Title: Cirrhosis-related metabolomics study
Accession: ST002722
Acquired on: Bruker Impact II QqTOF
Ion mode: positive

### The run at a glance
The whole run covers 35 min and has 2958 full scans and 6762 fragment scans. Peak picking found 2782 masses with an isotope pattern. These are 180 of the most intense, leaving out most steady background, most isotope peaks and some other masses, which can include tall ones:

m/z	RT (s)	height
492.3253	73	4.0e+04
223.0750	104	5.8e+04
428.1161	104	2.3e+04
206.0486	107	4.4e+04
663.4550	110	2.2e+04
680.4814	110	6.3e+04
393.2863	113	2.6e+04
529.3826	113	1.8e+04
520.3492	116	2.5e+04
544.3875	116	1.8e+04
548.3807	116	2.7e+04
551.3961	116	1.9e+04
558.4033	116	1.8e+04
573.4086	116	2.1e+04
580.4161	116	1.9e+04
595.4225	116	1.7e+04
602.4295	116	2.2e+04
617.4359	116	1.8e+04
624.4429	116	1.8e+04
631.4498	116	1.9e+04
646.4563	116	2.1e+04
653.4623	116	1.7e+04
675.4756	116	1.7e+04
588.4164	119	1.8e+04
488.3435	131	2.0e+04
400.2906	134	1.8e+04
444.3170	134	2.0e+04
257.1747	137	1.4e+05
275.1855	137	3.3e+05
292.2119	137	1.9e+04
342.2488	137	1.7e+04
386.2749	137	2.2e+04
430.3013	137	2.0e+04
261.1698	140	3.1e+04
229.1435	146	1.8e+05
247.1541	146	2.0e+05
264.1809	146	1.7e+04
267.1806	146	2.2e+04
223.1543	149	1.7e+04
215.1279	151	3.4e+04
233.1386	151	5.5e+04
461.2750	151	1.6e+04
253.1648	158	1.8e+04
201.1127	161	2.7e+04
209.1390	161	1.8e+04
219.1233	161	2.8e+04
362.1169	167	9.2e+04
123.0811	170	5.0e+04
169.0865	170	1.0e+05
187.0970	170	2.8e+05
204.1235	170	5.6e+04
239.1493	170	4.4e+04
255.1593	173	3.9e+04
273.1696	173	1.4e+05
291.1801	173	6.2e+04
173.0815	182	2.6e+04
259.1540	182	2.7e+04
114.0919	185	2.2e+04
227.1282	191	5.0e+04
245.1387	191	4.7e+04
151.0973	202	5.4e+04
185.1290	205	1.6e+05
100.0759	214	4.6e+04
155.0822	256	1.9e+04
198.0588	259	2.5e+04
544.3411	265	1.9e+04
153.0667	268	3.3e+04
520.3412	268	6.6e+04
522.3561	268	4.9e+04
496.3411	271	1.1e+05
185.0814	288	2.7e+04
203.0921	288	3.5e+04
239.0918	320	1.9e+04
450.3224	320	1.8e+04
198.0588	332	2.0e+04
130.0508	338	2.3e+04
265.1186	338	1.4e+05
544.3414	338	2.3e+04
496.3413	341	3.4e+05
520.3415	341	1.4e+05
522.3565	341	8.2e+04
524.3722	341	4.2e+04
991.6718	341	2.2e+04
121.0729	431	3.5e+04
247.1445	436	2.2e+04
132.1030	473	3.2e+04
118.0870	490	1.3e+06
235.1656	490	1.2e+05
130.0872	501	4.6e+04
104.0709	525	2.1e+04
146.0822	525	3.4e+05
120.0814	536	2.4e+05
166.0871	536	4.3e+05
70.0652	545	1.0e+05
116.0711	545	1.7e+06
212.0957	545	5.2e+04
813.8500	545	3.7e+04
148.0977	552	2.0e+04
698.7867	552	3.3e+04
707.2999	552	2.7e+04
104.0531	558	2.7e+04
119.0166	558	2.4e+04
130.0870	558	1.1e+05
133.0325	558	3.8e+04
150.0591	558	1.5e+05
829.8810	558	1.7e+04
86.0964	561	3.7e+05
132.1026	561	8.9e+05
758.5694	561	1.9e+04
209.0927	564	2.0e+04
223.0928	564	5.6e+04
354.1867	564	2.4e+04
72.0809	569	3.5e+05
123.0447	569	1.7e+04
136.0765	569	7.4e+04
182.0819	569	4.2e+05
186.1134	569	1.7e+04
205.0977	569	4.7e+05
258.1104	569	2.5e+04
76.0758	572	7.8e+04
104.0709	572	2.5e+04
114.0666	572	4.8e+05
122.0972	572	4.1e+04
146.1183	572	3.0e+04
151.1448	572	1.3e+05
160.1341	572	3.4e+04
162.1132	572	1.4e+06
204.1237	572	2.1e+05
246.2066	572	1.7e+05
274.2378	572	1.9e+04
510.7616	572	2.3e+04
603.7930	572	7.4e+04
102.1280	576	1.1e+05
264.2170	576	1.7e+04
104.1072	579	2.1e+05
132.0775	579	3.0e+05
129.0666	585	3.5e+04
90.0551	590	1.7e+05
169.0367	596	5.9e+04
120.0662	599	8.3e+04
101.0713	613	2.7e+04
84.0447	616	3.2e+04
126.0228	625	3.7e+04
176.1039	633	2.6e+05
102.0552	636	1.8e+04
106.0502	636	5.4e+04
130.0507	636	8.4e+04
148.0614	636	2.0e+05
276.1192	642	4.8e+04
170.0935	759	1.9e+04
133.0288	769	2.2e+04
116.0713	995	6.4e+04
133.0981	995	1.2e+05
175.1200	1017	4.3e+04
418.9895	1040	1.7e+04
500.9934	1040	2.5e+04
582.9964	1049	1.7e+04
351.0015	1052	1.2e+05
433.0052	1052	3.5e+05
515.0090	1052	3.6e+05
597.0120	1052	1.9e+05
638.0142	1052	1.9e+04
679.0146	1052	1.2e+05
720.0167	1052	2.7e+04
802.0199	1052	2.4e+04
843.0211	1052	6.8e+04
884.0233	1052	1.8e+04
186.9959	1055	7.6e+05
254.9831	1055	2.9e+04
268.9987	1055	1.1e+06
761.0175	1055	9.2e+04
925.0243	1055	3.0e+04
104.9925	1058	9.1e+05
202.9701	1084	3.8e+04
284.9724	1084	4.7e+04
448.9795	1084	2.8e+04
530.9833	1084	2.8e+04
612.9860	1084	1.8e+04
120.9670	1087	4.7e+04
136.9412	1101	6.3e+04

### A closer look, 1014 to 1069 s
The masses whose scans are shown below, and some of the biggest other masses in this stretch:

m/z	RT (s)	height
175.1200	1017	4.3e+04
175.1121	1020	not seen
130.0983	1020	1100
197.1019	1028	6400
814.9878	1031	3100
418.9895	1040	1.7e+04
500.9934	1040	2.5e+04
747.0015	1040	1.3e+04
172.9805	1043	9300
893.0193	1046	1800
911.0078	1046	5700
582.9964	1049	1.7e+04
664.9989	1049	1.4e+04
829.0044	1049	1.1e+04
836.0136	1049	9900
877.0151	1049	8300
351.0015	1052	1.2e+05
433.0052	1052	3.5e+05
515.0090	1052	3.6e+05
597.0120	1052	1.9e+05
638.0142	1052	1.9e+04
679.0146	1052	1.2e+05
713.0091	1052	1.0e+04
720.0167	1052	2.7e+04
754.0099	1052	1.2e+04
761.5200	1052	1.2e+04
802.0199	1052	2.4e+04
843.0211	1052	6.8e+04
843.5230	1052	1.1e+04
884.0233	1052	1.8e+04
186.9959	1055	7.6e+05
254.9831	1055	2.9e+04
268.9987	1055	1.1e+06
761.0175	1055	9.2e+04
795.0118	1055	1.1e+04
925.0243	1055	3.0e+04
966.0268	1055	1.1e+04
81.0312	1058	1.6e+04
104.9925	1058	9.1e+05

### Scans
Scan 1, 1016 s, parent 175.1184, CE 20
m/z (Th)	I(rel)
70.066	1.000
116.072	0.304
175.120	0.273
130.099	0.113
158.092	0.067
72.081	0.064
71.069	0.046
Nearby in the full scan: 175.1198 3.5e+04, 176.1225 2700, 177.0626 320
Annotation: [M+H]+ of C6H14N4O2, probably Arginine, NC(N)=NCCCC(N)C(=O)O.
Assigned peaks:
175.120 C6H15N4O2+ (precursor)
158.092 C6H12N3O2+ (NH3 lost)
130.099 C5H12N3O+ (CH3NO lost)
116.072 C5H10NO2+ from *CCCC(N)C(=O)O
72.081 C4H10N+
70.066 C4H8N+
Chance of each structure for C6H14N4O2 [M+H]+:
Arginine, NC(N)=NCCCC(N)C(=O)O 85%
none of these 15%

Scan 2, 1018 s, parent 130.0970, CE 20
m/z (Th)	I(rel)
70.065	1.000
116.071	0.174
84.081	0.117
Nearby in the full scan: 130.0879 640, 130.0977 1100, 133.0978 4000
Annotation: Appears at about the same time as scan 1, which has this ion among its fragments, so it may be a piece broken off in the ion source. From this scan alone: The ion is C5H12N3O+. A better scan would help confirm this.
Assigned peaks:
70.065 C4H8N+ (CH4N2O lost)

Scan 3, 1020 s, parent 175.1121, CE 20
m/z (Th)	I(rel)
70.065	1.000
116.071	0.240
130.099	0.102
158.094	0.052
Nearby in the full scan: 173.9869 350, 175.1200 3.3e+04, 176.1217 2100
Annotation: No confident formula. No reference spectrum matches.

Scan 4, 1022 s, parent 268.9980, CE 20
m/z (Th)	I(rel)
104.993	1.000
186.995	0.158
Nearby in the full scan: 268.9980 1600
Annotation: Likely salt cluster ion: C6H9O6Na4+.

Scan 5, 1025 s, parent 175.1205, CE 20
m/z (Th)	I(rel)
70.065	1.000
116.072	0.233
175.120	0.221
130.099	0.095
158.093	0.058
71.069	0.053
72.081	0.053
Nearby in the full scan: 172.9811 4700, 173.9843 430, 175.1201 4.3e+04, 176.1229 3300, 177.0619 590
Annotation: [M+H]+ of C6H14N4O2, probably Arginine, NC(N)=NCCCC(N)C(=O)O. Class: Carboxylic acids and derivatives.
Assigned peaks:
175.120 C6H15N4O2+ (precursor)
158.093 C6H12N3O2+ (NH3 lost)
130.099 C5H12N3O+ (CH3NO lost)
116.072 C5H10NO2+ from *CCCC(N)C(=O)O
72.081 C4H10N+
70.065 C4H8N+
Chance of each structure for C6H14N4O2 [M+H]+:
Arginine, NC(N)=NCCCC(N)C(=O)O 85%
none of these 15%

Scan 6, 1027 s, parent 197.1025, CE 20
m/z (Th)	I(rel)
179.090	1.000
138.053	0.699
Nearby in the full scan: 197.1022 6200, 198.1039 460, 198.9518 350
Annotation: The ion is C6H14N4NaO2+.
Assigned peaks:
179.090 C6H12N4NaO+ (H2O lost)
138.053 C5H9NNaO2+ (CH5N3 lost)
Chance of each structure for C6H14N4O2 [M+Na]+:
Arginine, NC(N)=NCCCC(N)C(=O)O 12%
none of these 88%

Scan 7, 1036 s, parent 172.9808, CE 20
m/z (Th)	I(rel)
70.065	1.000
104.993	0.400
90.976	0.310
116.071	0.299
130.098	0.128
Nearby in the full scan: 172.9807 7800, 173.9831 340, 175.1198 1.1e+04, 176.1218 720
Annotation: Likely salt cluster ion: C3H4O4Na3+. A better scan would help confirm this.

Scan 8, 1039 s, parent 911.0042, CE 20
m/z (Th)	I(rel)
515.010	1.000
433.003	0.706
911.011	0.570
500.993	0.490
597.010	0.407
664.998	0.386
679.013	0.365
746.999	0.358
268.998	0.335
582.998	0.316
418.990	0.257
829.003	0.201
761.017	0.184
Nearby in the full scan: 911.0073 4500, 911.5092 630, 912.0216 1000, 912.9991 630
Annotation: Likely salt cluster ion: C20H31O22ClNa11+.

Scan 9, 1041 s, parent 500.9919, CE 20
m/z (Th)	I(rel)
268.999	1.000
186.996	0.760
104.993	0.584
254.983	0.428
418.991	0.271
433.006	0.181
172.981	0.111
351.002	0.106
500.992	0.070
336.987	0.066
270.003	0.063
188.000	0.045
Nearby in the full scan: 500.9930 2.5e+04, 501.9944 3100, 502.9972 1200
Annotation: Formula candidates: C17H13N2O12S2+ 0.10. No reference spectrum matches.

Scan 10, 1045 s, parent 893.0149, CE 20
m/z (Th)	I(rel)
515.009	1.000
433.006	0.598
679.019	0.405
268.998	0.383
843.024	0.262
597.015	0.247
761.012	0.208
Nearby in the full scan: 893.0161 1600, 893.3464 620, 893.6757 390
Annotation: Likely salt cluster ion: C20H32O23Na11+.

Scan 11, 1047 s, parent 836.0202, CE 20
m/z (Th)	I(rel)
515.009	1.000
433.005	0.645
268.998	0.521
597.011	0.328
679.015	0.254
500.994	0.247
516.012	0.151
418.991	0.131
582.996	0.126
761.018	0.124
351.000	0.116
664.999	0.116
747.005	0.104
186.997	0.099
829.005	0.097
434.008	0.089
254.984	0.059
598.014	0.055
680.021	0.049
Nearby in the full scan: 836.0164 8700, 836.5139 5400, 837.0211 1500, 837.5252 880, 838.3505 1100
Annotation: Reads as multiply charged ion. This ion alone may not settle the call.

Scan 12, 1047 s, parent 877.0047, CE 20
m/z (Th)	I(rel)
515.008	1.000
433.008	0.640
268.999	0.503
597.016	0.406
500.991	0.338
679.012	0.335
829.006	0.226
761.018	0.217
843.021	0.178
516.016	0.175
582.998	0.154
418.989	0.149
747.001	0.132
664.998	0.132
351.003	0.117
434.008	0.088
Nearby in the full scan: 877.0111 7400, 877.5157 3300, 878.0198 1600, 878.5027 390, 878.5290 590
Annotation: Precursor loses H2S to 843.021, CH4S to 829.006. No confident formula. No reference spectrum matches.

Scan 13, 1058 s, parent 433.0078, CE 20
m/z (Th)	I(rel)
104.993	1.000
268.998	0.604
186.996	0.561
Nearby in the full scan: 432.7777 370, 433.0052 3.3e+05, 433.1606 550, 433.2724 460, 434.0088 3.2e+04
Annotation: Likely salt cluster ion: C10H15O10Na6+.

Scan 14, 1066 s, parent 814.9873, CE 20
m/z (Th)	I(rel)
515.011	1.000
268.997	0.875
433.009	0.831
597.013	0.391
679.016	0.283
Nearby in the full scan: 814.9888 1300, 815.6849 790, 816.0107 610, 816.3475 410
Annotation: Likely salt cluster ion: C18H24O18F3Na10+.

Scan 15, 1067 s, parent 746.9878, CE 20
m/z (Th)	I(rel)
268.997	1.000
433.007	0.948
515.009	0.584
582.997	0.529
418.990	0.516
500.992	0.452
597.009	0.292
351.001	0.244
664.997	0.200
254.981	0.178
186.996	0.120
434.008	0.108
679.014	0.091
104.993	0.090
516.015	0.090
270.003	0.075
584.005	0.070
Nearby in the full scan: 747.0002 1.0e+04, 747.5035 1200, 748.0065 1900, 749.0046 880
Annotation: Likely salt cluster ion: C16H25O18ClNa9+.

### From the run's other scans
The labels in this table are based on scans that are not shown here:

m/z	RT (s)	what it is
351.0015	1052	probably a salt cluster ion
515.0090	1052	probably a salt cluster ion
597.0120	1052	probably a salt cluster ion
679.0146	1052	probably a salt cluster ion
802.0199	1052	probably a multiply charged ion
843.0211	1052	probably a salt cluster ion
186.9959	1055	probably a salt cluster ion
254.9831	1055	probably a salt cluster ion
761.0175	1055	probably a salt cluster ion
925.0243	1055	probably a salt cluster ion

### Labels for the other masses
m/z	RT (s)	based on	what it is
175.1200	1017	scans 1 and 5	likely Arginine, C6H14N4O2 [M+H]+
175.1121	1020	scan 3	no label
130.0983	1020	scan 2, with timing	C5H12N3O+, probably an in-source fragment of the molecule that gives 175.1200 (likely Arginine)
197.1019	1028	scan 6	C6H14N4NaO2+
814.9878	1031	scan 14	probably a salt cluster ion
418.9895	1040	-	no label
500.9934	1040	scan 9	no label
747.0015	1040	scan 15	probably a salt cluster ion
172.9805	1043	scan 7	probably a salt cluster ion
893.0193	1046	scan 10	probably a salt cluster ion
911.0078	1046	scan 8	probably a salt cluster ion
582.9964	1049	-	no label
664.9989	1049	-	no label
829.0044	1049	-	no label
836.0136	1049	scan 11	probably a multiply charged ion
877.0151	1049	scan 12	no label
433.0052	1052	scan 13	probably a salt cluster ion
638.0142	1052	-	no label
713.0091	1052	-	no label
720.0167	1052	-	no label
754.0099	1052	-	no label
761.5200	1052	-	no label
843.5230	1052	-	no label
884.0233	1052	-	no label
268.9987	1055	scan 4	probably a salt cluster ion
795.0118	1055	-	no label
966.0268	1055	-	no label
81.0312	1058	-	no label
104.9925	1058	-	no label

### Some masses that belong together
- At 1017 s, 2 masses probably come from one molecule, likely Arginine (C6H14N4O2): 175.1200 [M+H]+ and 130.0983 fragment.